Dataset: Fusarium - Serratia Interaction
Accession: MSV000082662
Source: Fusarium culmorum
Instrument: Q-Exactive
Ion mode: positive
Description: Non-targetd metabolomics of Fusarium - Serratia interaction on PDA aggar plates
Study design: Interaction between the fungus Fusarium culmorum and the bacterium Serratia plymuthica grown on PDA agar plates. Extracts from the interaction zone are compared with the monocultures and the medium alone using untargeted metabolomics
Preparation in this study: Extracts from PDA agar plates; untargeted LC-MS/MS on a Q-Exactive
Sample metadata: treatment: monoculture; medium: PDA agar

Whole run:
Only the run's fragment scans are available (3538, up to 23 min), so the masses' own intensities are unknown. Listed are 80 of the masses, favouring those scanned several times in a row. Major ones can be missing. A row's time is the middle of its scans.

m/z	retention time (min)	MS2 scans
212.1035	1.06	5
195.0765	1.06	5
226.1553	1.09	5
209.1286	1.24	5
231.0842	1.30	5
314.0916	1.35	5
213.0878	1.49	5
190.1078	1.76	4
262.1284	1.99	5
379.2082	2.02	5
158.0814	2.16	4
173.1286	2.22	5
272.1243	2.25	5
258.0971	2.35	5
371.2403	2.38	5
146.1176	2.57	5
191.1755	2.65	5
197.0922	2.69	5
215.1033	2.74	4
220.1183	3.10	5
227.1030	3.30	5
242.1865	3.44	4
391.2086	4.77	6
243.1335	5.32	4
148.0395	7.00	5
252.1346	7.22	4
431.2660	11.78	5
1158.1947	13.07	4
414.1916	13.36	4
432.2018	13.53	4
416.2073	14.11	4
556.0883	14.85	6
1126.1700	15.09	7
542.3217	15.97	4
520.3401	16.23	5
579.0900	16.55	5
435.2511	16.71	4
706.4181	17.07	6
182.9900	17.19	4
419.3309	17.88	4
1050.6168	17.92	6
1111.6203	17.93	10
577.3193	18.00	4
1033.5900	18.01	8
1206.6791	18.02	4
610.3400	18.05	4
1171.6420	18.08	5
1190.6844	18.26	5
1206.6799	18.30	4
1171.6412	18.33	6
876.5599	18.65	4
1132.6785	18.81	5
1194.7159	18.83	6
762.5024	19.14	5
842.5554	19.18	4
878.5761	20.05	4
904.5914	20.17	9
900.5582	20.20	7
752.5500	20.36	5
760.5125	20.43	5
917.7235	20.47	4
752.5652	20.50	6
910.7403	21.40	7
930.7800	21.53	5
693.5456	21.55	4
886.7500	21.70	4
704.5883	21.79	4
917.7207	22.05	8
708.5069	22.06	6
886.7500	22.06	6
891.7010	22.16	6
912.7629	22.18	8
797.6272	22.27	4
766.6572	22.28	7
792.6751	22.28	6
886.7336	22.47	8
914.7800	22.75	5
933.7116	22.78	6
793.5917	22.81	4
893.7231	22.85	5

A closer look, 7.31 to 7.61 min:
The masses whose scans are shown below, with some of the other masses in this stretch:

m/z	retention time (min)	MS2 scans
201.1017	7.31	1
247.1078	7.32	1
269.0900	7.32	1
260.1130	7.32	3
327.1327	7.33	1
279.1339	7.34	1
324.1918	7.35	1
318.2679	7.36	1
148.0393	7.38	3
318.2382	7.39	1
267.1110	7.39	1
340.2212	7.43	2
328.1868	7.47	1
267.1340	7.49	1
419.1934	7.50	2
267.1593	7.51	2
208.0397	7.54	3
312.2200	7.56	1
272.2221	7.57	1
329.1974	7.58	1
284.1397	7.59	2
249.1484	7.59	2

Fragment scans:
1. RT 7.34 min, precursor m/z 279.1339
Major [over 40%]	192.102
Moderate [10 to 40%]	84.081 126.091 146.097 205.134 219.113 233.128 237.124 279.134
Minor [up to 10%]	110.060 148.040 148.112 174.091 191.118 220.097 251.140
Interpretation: The ion is C14H19N2O4+.
Peak formulas, by exact mass: 84.081 C5H10N+; 126.091 C7H12NO+; 146.097 C10H12N+; 148.040 C8H6NO2+; 148.112 C10H14N+; 174.091 C11H12NO+; 191.118 C11H15N2O+ (loss of C3H4O3); 192.102 C11H14NO2+ (loss of C3H5NO2); 205.134 C12H17N2O+ (loss of C2H2O3); 219.113 C12H15N2O2+ (loss of C2H4O2); 220.097 C12H14NO3+ (loss of C2H5NO); 233.128 C13H17N2O2+ (loss of CH2O2); 237.124 C12H17N2O3+ (loss of C2H2O); 279.134 C14H19N2O4+ (precursor)

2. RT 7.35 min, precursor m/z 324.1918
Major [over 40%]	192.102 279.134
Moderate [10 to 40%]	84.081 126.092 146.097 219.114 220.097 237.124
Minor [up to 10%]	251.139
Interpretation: Ion C16H26N3O4+; neutral C16H25N3O4, RDBE 6; structure open.
Peak formulas, by exact mass: 84.081 C5H10N+; 126.092 C7H12NO+; 146.097 C10H12N+; 192.102 C11H14NO2+; 219.114 C12H15N2O2+; 220.097 C12H14NO3+; 237.124 C12H17N2O3+ (loss of C4H9NO); 251.139 C13H19N2O3+ (loss of C3H7NO); 279.134 C14H19N2O4+ (loss of C2H7N)

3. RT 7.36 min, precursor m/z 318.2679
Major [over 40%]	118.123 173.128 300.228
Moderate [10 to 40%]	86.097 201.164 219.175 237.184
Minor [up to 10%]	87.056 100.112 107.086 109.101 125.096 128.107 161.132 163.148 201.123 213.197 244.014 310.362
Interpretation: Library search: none. No confident formula. Fragments with one fitting formula: 118.123 C6H16NO+, 109.101 C8H13+, 107.086 C8H11+, 87.056 C3H7N2O+, 86.097 C5H12N+.

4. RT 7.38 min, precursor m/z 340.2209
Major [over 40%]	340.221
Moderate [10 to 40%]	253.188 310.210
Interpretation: Ion C15H31N3NaO4+, likely [M+Na]+ of C15H31N3O4; structure open. Another ion of the same compound would help confirm this.
Peak formulas, by exact mass: 253.188 C12H26N2NaO2+ (loss of C3H5NO2); 310.210 C14H29N3NaO3+ (loss of CH2O); 340.221 C15H31N3NaO4+ (precursor)

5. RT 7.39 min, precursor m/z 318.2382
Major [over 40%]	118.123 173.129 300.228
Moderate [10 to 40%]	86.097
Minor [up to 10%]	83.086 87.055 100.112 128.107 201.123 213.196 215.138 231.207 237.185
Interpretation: Comes out with scan 4, and together they fit one molecule, C15H31N3O4, as [M+Na]+ there and [M+H]+ here. That would make the ion C15H32N3O4+.
Peak formulas, by exact mass: 83.086 C6H11+; 86.097 C5H12N+; 87.055 C3H7N2O+; 100.112 C6H14N+; 118.123 C6H16NO+; 128.107 C7H14NO+; 173.129 C8H17N2O2+; 201.123 C9H17N2O3+; 213.196 C12H25N2O+; 231.207 C12H27N2O2+ (loss of C3H5NO2); 300.228 C15H30N3O3+ (loss of H2O)

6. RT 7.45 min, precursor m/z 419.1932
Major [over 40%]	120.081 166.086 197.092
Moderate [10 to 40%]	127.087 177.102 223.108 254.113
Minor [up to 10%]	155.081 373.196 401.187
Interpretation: Ion C20H27N4O6+, likely [M+H]+ of C20H26N4O6; structure open.
Peak formulas, by exact mass: 120.081 C8H10N+; 127.087 C6H11N2O+; 155.081 C7H11N2O2+; 166.086 C9H12NO2+; 177.102 C10H13N2O+; 197.092 C9H13N2O3+; 223.108 C11H15N2O3+; 254.113 C11H16N3O4+

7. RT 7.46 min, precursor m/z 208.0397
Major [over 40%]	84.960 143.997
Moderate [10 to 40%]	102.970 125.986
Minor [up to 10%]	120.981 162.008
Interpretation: Probably not a sample metabolite as such: calcium adduct ion, CaC7H10N3O2+.

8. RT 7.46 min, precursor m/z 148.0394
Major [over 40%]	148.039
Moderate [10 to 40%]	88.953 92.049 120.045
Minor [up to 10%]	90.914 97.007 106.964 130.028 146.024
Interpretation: Ion C8H6NO2+, likely [M+H]+ of C8H5NO2; structure open.
Candidates for C8H5NO2 [M+H]+, with the chance of each: Isatin, O=C1C(O)=Nc2ccccc21 (0.38); something else (0.62)
Peak formulas, by exact mass: 92.049 C6H6N+ (loss of C2O2); 120.045 C7H6NO+ (loss of CO); 148.039 C8H6NO2+ (precursor)

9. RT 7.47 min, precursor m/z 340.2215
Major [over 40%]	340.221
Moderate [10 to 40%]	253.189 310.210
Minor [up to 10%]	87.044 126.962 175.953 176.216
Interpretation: Ion C15H31N3NaO4+, likely [M+Na]+ of C15H31N3O4; structure open. Another ion of the same compound would help confirm this.
Peak formulas, by exact mass: 87.044 C4H7O2+; 253.189 C12H26N2NaO2+ (loss of C3H5NO2); 310.210 C14H29N3NaO3+ (loss of CH2O); 340.221 C15H31N3NaO4+ (precursor)

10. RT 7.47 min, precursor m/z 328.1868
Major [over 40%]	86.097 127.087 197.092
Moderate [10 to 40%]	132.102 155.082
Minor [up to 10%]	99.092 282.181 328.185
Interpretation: Ion C15H26N3O5+, likely [M+H]+ of C15H25N3O5; structure open. Likely class: Carboxylic acids and derivatives.
Candidates for C15H25N3O5 [M+H]+, with the chance of each: CC(C)CC(NC(=O)CC1N=C(O)C(C(C)C)N=C1O)C(=O)O (in silico) (0.13); something else (0.87)
Peak formulas, by exact mass: 86.097 C5H12N+; 99.092 C5H11N2+; 127.087 C6H11N2O+; 132.102 C6H14NO2+; 155.082 C7H11N2O2+; 197.092 C9H13N2O3+; 282.181 C14H24N3O3+ (loss of CH2O2); 328.185 C15H26N3O5+ (precursor)

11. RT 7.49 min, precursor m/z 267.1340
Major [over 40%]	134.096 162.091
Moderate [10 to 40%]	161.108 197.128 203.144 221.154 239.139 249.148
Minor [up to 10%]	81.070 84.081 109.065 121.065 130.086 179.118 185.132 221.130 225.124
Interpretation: Ion C13H19N2O4+, likely [M+H]+ of C13H18N2O4; structure open. Likely class: Carboxylic acids and derivatives.
Candidates for C13H18N2O4 [M+H]+, with the chance of each: CC(=O)NC(CCCCn1cccc1C=O)C(=O)O (in silico) (0.19); something else (0.81)
Peak formulas, by exact mass: 81.070 C6H9+; 84.081 C5H10N+; 109.065 C7H9O+; 121.065 C8H9O+; 130.086 C6H12NO2+; 134.096 C9H12N+; 161.108 C10H13N2+; 162.091 C10H12NO+; 179.118 C10H15N2O+ (loss of C3H4O3); 197.128 C10H17N2O2+ (loss of C3H2O2); 225.124 C11H17N2O3+ (loss of C2H2O); 239.139 C12H19N2O3+ (loss of CO)

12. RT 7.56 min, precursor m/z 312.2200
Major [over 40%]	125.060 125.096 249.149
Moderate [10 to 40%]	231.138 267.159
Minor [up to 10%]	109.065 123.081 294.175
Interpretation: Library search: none. No confident formula.

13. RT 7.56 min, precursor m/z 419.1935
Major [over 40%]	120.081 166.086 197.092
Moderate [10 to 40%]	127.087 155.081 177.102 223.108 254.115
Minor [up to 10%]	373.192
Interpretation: Ion C20H27N4O6+, likely [M+H]+ of C20H26N4O6; structure open.
Peak formulas, by exact mass: 120.081 C8H10N+; 127.087 C6H11N2O+; 155.081 C7H11N2O2+; 166.086 C9H12NO2+; 177.102 C10H13N2O+; 197.092 C9H13N2O3+; 223.108 C11H15N2O3+; 254.115 C11H16N3O4+

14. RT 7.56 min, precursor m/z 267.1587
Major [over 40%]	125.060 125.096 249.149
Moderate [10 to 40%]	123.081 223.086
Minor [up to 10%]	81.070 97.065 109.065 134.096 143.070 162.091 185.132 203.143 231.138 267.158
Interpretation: Ion C15H23O4+, likely [M+H]+ of C15H22O4; structure open.
Peak formulas, by exact mass: 81.070 C6H9+; 97.065 C6H9O+; 109.065 C7H9O+; 123.081 C8H11O+; 125.060 C7H9O2+; 125.096 C8H13O+; 185.132 C14H17+; 231.138 C15H19O2+ (loss of 2 H2O); 249.149 C15H21O3+ (loss of H2O); 267.158 C15H23O4+ (precursor)

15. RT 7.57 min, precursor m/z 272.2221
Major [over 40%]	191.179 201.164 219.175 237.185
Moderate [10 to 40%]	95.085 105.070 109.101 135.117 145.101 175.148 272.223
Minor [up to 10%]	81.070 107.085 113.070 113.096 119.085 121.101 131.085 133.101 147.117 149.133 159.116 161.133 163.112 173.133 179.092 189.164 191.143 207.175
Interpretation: Level 3: related to the [M+NH4]+ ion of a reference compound, C=CC(C)(O)CCC=C(C)C1CC=C(C)C(=O)O1, with +H4 (+4.0313 Da). That gives C15H26O3 ([M+NH4]+). Reads as four more hydrogens. Treat the relationship as a lead only.
Peak formulas, by exact mass: 81.070 C6H9+; 95.085 C7H11+; 105.070 C8H9+; 107.085 C8H11+; 109.101 C8H13+; 113.096 C7H13O+; 119.085 C9H11+; 121.101 C9H13+; 131.085 C10H11+; 133.101 C10H13+; 135.117 C10H15+; 145.101 C11H13+; 147.117 C11H15+; 149.133 C11H17+; 159.116 C12H15+; 161.133 C12H17+; 173.133 C13H17+; 175.148 C13H19+; 189.164 C14H21+; 191.143 C13H19O+; 191.179 C14H23+; 201.164 C15H21+; 219.175 C15H23O+ (loss of 2 H2O + NH3); 237.185 C15H25O2+ (loss of H2O + NH3); 272.223 C15H30NO3+ (precursor)

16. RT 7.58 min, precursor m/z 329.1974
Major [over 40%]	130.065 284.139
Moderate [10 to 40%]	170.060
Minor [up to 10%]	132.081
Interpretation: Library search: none. Tentative formulas, best first: C18H25N4O2+ 0.83. The first would be C18H24N4O2 as [M+H]+. Under C18H25N4O2+: assigned product ions: 284.139 C16H18N3O2+, 170.060 C11H8NO+, 132.081 C9H10N+, 130.065 C9H8N+. Mass differences fit C2H7N to 284.139.

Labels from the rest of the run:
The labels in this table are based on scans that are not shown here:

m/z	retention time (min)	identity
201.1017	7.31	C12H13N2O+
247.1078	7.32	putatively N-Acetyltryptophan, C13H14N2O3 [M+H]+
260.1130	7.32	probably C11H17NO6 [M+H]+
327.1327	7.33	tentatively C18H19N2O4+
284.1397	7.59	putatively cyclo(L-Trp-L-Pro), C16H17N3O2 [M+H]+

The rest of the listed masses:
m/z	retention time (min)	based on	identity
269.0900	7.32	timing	probably [M+Na]+ of the molecule that gives 247.1078 (putatively N-Acetyltryptophan)
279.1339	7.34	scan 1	C14H19N2O4+
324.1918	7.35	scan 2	C16H26N3O4+
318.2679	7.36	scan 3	no label
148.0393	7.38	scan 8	probably C8H5NO2 [M+H]+
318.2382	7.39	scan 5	probably C15H31N3O4 [M+H]+
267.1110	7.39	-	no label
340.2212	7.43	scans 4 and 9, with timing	probably [M+Na]+ of the molecule that gives 318.2382 (C15H31N3O4)
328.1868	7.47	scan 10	probably C15H25N3O5 [M+H]+
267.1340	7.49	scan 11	probably C13H18N2O4 [M+H]+
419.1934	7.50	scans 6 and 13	probably C20H26N4O6 [M+H]+
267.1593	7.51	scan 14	probably C15H22O4 [M+H]+
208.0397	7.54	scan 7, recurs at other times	probably a calcium adduct ion (perhaps background, or a peak's tail)
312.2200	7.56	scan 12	no label
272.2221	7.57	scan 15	probably C15H26O3 [M+NH4]+
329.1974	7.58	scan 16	no label
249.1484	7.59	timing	probably [M+H-H2O]+ of the molecule that gives 267.1593 (C15H22O4)

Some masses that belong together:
- At 7.32 min, 2 masses probably come from one molecule, putatively N-Acetyltryptophan (C13H14N2O3): 247.1078 [M+H]+ and 269.0900 [M+Na]+.
- At 7.39 min, 2 masses probably come from one molecule, C15H31N3O4: 318.2382 [M+H]+ and 340.2212 [M+Na]+.
- At 7.51 min, 2 masses probably come from one molecule, C15H22O4: 267.1593 [M+H]+ and 249.1484 [M+H-H2O]+.